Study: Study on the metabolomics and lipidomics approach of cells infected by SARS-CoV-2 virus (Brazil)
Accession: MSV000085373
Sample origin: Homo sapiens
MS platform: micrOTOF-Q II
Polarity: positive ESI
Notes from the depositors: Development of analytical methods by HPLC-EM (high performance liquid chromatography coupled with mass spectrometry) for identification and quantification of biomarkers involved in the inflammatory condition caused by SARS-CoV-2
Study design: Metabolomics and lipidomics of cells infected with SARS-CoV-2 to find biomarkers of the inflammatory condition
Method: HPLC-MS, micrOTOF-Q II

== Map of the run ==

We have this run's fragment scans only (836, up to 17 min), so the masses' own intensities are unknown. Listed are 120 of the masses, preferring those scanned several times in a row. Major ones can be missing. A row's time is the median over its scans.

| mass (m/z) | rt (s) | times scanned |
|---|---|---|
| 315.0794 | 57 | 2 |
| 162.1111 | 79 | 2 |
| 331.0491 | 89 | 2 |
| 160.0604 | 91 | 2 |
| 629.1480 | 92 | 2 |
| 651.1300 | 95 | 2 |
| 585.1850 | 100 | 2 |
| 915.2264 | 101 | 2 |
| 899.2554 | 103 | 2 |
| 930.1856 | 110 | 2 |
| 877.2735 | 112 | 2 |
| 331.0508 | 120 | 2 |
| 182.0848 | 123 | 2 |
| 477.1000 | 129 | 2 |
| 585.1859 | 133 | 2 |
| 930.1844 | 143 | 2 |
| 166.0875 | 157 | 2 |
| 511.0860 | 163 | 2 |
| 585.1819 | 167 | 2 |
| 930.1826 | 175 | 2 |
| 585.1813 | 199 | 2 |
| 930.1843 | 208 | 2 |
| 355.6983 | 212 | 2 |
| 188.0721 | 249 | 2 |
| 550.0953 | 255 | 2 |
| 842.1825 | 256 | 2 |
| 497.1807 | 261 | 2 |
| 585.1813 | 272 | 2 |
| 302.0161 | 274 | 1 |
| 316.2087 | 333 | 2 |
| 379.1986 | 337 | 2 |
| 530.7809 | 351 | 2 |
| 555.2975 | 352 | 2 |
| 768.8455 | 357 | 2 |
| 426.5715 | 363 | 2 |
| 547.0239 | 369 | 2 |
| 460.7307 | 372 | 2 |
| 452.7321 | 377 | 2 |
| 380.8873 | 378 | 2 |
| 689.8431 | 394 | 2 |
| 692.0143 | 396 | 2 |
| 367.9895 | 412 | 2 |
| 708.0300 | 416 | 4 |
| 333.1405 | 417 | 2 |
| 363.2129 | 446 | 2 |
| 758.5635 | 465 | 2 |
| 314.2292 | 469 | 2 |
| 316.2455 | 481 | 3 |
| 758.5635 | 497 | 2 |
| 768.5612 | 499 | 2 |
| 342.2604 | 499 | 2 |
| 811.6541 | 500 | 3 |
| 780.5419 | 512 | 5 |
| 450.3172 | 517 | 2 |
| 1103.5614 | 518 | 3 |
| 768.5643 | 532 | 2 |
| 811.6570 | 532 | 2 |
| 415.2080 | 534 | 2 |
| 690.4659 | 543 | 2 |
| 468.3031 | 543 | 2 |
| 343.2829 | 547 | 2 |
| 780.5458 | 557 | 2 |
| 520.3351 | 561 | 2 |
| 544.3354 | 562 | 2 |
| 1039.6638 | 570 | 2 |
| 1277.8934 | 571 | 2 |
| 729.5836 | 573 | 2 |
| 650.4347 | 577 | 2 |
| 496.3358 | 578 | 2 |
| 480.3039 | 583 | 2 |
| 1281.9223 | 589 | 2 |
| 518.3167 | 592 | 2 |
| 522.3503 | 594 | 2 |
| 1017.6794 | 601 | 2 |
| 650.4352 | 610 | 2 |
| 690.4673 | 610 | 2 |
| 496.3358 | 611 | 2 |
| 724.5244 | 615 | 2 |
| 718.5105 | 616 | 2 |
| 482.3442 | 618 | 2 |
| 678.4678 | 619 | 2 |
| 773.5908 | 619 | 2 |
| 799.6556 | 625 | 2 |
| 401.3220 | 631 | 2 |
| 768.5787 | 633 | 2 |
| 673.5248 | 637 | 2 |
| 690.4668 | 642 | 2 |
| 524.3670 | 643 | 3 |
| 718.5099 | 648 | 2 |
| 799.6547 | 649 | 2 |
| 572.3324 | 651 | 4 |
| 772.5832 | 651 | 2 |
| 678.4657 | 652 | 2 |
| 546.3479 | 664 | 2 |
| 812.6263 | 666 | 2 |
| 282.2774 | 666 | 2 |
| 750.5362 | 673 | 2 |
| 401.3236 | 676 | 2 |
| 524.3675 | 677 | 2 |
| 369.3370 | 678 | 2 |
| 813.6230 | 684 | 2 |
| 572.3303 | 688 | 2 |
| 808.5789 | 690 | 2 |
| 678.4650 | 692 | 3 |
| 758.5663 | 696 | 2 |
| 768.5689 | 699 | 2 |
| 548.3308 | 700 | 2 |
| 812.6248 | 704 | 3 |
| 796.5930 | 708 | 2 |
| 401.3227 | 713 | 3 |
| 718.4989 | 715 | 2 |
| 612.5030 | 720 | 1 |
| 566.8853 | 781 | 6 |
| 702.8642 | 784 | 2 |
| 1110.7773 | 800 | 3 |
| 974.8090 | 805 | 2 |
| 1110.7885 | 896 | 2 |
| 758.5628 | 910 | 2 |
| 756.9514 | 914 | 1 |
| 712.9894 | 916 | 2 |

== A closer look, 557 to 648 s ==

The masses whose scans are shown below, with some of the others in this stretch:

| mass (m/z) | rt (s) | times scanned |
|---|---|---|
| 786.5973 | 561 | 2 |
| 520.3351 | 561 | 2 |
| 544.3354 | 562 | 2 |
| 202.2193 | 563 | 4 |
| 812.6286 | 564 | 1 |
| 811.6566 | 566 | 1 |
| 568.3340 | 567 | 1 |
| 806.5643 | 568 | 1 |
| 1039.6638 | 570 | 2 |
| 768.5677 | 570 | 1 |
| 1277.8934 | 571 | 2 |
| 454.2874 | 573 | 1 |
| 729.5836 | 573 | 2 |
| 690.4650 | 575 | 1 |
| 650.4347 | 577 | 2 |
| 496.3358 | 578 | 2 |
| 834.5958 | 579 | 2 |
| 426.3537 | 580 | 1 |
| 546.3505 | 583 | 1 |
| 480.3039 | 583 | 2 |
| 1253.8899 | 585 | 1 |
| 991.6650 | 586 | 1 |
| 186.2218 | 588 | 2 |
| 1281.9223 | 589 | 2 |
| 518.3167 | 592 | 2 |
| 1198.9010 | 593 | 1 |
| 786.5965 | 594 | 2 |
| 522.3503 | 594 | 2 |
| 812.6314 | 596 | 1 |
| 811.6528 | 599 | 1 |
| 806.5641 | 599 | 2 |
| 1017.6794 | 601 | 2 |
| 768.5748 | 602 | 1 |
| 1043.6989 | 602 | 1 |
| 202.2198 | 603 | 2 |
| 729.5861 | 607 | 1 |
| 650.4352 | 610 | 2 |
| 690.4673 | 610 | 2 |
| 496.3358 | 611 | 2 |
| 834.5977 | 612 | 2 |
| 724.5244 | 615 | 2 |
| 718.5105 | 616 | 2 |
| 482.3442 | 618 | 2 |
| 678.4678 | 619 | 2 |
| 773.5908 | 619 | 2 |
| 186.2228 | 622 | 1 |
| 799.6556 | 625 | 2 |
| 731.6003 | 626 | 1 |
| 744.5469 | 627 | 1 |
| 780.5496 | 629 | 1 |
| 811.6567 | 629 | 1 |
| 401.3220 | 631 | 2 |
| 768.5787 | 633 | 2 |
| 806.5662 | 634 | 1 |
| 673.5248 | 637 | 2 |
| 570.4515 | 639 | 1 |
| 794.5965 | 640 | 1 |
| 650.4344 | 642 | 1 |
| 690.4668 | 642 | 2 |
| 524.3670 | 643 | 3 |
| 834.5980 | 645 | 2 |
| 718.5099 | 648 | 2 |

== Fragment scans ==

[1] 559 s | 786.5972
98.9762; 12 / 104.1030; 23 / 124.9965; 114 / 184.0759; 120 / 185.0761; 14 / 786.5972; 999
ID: Composition C44H85NO8P+; not identified further.

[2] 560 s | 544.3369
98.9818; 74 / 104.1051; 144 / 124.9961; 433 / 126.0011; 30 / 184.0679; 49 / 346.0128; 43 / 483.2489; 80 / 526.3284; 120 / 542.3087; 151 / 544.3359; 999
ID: Likely formula C28H50NO7P ([M+H]+, ion C28H51NO7P+).

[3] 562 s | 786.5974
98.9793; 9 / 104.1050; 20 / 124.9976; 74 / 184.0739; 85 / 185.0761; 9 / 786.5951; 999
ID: Lipid: PC 36:2 (C44H84NO8P, [M+H]+).

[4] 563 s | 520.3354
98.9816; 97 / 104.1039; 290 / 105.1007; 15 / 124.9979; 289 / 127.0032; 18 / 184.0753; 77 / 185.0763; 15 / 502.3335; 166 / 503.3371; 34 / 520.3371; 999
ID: Composition C26H51NO7P+; not identified further.

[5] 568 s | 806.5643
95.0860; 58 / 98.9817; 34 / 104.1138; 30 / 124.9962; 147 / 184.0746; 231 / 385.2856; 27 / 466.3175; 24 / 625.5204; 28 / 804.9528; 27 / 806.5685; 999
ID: Likely formula C46H80NO8P ([M+H]+, ion C46H81NO8P+). Confidence 0.83. Likely class: Glycerophospholipids.
Peak formulas, by exact mass:
  m/z 95.0860 C7H11+
  m/z 184.0746 C12H10NO+
  m/z 806.5685 precursor

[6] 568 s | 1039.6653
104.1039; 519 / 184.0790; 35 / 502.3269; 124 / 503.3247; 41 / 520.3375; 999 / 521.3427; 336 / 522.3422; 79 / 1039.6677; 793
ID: Ion formula probably C52H101N2O14P2+. Another ion of the same compound would help confirm this. Some main peaks are unassigned, so the spectrum may be mixed.

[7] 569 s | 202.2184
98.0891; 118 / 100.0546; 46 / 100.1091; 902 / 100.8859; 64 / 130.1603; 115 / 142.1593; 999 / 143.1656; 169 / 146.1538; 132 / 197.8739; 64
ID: Low-mass fragments fit 142.1593 C9H20N+.

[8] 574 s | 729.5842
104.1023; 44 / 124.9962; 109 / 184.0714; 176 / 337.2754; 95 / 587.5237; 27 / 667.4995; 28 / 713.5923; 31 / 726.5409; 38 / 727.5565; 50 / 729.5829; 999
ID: Level 3: SM 36:2;O2 | C41H81N2O6P | [M+H]+.
Peak formulas, by exact mass:
  m/z 184.0714 C5H15NO4P+
  m/z 729.5829 precursor

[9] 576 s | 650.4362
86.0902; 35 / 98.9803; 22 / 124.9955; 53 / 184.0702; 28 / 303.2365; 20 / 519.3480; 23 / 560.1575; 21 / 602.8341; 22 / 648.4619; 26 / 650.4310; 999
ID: Ion formula probably C33H65NO9P+. This scan alone may not settle the call.

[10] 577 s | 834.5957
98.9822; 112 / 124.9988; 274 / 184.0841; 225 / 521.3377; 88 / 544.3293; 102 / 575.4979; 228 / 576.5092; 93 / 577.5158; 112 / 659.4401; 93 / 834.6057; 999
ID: Ion formula probably C48H85NO8P+. This scan alone may not settle the call. Confidence 0.73.
Peak formulas, by exact mass:
  m/z 124.9988 C2H6O4P+
  m/z 521.3377 C30H50O5P+
  m/z 544.3293 C32H49O5P+•
  m/z 575.4979 C37H67O4+
  m/z 577.5158 C37H69O4+
  m/z 659.4401 C39H64O6P+
  m/z 834.6057 precursor

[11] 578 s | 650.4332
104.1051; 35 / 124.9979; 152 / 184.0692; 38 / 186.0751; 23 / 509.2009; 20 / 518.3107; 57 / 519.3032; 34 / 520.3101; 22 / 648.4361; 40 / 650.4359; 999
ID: Likely formula C33H64NO9P ([M+H]+, ion C33H65NO9P+).

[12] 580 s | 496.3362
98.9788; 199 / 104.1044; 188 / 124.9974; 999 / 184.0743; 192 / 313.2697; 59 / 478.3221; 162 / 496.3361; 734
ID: Composition C24H51NO7P+; not identified further. This scan alone may not settle the call. Some main peaks are unassigned, so the spectrum may be mixed.

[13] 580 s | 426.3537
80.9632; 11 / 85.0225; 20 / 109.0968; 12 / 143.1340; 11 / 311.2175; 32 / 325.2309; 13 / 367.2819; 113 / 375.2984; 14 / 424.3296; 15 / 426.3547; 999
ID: Ion formula probably C25H48NO4+.

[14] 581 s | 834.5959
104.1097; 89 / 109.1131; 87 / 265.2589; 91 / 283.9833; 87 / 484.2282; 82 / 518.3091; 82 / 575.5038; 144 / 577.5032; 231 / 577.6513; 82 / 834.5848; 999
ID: Ion formula probably C48H85NO8P+. This scan alone may not settle the call.

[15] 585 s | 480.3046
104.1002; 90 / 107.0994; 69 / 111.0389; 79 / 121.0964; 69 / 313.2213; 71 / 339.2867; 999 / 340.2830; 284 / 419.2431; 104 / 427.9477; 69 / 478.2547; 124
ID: LPE 18:1, C23H46NO7P, [M+H]+; lysophosphatidylethanolamine by its class-specific fragments.
Peak formulas, by exact mass:
  m/z 339.2867 C21H39O3+
  m/z 340.2830 C20H38NO3+

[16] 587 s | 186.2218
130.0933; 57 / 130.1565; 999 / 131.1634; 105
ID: Ion formula probably C12H28N+. This scan alone may not settle the call. Some main peaks are unassigned, so the spectrum may be mixed.

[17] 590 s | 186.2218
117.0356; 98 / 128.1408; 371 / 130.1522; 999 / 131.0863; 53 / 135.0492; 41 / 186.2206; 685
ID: Ion formula probably C12H28N+. This scan alone may not settle the call. Some main peaks are unassigned, so the spectrum may be mixed.

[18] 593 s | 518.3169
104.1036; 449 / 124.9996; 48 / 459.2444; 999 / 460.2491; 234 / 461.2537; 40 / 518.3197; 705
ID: A weak lead: LPC 16:0, C24H50NO7P, [M+Na]+. Confidence 0.57.
Peak formulas, by exact mass:
  m/z 459.2444 C21H41NaO7P+ loss of C3H9N
  m/z 518.3197 precursor

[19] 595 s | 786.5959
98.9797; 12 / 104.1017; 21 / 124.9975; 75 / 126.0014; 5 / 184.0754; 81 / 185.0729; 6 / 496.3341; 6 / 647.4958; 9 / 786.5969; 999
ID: Composition C44H85NO8P+; not identified further.

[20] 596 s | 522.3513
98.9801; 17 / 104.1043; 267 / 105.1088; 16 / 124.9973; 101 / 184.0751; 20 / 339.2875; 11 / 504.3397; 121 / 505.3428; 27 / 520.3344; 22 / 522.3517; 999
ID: Composition C26H53NO7P+; not identified further.

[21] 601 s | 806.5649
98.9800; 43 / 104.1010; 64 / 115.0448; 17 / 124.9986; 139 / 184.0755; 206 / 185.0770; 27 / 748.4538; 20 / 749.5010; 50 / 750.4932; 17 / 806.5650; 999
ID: Probably PC 38:6, C46H80NO8P, as [M+H]+. Confidence 0.75.
Peak formulas, by exact mass:
  m/z 124.9986 C2H6O4P+
  m/z 184.0755 C12H10NO+
  m/z 749.5010 C42H72NO8P+•
  m/z 806.5650 precursor

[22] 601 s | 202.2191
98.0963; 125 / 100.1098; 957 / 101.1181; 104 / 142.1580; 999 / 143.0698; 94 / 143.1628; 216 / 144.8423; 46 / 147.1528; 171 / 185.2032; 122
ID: No confident match or formula.

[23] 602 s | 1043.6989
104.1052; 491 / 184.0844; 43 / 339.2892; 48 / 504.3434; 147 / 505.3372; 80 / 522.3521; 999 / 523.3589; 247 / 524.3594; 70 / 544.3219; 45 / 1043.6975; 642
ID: Composition C52H105N2O14P2+; not identified further. Some main peaks are unassigned, so the spectrum may be mixed.

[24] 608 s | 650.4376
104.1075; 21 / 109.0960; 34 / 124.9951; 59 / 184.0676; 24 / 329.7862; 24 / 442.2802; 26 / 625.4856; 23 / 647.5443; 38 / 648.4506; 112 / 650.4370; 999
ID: Ion formula probably C33H65NO9P+. This scan alone may not settle the call.

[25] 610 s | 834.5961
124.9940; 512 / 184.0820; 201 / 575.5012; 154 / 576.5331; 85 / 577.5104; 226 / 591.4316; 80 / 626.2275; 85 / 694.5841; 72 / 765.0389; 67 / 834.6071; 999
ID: Ion formula probably C48H85NO8P+. This scan alone may not settle the call.

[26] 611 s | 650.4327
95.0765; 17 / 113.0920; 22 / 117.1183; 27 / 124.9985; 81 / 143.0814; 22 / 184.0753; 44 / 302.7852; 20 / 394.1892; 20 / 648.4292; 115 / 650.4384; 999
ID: Ion formula probably C33H65NO9P+.

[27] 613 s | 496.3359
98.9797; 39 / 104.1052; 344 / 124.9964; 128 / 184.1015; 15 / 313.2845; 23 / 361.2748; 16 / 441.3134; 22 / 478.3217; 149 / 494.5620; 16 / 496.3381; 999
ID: Composition C24H51NO7P+; not identified further. Confidence 0.98. Likely class: Glycerophospholipids.
Peak formulas, by exact mass:
  m/z 104.1052 C5H14NO+
  m/z 361.2748 C23H37O3+
  m/z 496.3381 precursor

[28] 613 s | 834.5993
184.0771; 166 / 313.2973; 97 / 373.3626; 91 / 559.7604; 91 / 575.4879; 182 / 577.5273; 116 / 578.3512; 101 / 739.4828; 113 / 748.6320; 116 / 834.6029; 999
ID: Ion formula probably C48H85NO8P+. This scan alone may not settle the call.

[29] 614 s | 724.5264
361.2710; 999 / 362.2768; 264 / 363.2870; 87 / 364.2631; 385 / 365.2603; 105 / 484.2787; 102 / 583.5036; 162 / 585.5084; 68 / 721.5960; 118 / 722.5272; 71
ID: Likely formula C41H74NO7P ([M+H]+, ion C41H75NO7P+). Confidence 0.90.
Peak formulas, by exact mass:
  m/z 361.2710 C23H37O3+
  m/z 363.2870 C23H39O3+
  m/z 364.2631 C25H34NO+
  m/z 484.2787 C25H43NO6P+
  m/z 583.5036 C39H67O3+

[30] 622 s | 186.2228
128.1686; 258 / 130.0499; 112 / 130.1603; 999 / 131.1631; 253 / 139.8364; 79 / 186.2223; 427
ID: Mass differences fit C4H8 to 130.1603.

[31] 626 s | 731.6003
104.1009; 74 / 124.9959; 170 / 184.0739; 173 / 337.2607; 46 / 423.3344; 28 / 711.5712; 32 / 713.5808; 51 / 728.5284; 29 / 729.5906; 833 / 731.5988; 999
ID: Ion formula probably C41H84N2O6P+.

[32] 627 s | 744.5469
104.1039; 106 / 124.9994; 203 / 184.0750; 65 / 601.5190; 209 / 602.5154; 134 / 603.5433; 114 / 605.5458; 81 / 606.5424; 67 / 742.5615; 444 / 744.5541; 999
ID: Ion formula probably C41H79NO8P+. Confidence 0.75. Likely class: Glycerophospholipids.
Peak formulas, by exact mass:
  m/z 124.9994 C2H6O4P+
  m/z 184.0750 C12H10NO+
  m/z 601.5190 C39H69O4+
  m/z 603.5433 C36H76O4P+
  m/z 605.5458 C39H73O4+
  m/z 606.5424 C38H72NO4+
  m/z 744.5541 precursor

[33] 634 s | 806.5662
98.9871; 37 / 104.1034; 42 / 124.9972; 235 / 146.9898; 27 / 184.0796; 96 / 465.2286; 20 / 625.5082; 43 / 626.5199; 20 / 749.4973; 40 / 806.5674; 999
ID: Ion formula probably C46H81NO8P+. This scan alone may not settle the call.

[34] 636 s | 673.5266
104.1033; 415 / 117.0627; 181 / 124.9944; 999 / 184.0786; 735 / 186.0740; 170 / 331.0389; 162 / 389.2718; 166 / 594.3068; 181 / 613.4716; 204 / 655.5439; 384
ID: Ion formula probably C37H74N2O6P+. This scan alone may not settle the call.

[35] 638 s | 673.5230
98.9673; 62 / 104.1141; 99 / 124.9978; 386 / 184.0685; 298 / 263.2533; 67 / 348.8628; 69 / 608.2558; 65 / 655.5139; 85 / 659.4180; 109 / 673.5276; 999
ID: Likely formula C37H73N2O6P ([M+H]+, ion C37H74N2O6P+).

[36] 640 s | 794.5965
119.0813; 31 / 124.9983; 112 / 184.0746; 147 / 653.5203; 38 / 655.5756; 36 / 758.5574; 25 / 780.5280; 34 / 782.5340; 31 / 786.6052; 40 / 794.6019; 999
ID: Probably PC O-38:5, C46H84NO7P, as [M+H]+.

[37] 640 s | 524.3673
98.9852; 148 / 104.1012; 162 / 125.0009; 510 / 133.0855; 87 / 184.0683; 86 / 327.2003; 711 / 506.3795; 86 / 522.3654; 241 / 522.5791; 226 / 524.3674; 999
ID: Composition C26H55NO7P+; not identified further.

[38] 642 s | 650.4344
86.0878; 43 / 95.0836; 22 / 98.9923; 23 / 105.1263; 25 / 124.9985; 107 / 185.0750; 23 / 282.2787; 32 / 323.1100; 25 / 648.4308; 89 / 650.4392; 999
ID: Ion formula probably C33H65NO9P+.

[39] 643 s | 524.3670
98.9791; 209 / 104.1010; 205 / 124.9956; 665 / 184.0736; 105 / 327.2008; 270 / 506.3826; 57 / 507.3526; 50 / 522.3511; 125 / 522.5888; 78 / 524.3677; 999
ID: Composition C26H55NO7P+; not identified further.

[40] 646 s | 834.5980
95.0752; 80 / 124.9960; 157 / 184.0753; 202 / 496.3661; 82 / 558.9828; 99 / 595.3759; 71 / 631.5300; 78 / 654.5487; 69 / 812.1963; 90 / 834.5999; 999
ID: Ion formula probably C48H85NO8P+.

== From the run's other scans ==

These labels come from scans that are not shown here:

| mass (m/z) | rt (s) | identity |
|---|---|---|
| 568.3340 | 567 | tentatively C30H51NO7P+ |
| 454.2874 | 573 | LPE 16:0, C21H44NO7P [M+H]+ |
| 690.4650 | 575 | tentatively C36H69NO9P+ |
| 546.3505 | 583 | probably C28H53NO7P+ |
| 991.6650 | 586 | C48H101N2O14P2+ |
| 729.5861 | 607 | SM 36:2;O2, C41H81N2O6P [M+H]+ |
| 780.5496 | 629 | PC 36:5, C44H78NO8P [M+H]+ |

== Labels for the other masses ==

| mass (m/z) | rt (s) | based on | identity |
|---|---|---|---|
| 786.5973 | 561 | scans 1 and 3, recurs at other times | PC 36:2, C44H84NO8P [M+H]+ (perhaps background, or a peak's tail) |
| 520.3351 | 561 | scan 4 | probably C26H51NO7P+ |
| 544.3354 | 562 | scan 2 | probably C28H50NO7P [M+H]+ |
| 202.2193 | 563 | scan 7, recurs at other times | unknown (perhaps background, or a peak's tail) |
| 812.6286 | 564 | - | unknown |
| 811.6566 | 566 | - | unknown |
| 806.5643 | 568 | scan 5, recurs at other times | probably C46H80NO8P [M+H]+ (perhaps background, or a peak's tail) |
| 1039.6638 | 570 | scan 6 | tentatively C52H101N2O14P2+ (the spectrum may be mixed) |
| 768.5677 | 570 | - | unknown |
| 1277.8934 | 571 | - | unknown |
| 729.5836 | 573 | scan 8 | SM 36:2;O2, C41H81N2O6P [M+H]+ |
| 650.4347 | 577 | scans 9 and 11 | probably C33H64NO9P [M+H]+ |
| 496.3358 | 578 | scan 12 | probably C24H51NO7P+ (the spectrum may be mixed) |
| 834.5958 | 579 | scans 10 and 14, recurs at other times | tentatively C48H85NO8P+ (perhaps background, or a peak's tail) |
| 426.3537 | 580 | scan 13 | tentatively C25H48NO4+ |
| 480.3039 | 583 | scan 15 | LPE 18:1, C23H46NO7P [M+H]+ |
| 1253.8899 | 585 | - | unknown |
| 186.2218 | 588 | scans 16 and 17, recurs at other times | tentatively C12H28N+ (the spectrum may be mixed) (perhaps background, or a peak's tail) |
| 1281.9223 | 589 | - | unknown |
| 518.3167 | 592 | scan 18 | tentatively LPC 16:0, C24H50NO7P [M+Na]+ |
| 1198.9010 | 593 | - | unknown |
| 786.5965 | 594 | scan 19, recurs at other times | probably C44H85NO8P+ (perhaps background, or a peak's tail) |
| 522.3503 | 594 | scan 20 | probably C26H53NO7P+ |
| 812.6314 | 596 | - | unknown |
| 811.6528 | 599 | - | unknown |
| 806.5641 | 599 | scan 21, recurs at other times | likely PC 38:6, C46H80NO8P [M+H]+ (perhaps background, or a peak's tail) |
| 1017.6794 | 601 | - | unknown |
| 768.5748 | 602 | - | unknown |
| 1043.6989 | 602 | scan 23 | probably C52H105N2O14P2+ (the spectrum may be mixed) |
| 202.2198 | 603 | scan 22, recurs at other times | unknown (perhaps background, or a peak's tail) |
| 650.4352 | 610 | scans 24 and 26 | tentatively C33H65NO9P+ |
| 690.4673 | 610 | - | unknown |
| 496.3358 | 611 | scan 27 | C24H51NO7P+ |
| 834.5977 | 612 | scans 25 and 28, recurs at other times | tentatively C48H85NO8P+ (perhaps background, or a peak's tail) |
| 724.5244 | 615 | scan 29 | probably C41H74NO7P [M+H]+ |
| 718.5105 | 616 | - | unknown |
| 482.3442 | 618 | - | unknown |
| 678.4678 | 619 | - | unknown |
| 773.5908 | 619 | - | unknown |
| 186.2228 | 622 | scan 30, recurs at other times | unknown (perhaps background, or a peak's tail) |
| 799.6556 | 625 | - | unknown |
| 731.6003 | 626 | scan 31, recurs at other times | tentatively C41H84N2O6P+ (perhaps background, or a peak's tail) |
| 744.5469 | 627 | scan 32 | tentatively C41H79NO8P+ |
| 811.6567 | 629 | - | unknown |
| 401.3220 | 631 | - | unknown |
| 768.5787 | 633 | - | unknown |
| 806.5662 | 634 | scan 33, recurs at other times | tentatively C46H81NO8P+ (perhaps background, or a peak's tail) |
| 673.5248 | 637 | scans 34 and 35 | probably C37H73N2O6P [M+H]+ |
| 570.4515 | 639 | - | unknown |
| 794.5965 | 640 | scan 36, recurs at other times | likely PC O-38:5, C46H84NO7P [M+H]+ (perhaps background, or a peak's tail) |
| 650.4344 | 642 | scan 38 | tentatively C33H65NO9P+ |
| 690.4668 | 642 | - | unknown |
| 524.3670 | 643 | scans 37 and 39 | probably C26H55NO7P+ |
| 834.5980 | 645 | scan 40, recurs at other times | tentatively C48H85NO8P+ (perhaps background, or a peak's tail) |
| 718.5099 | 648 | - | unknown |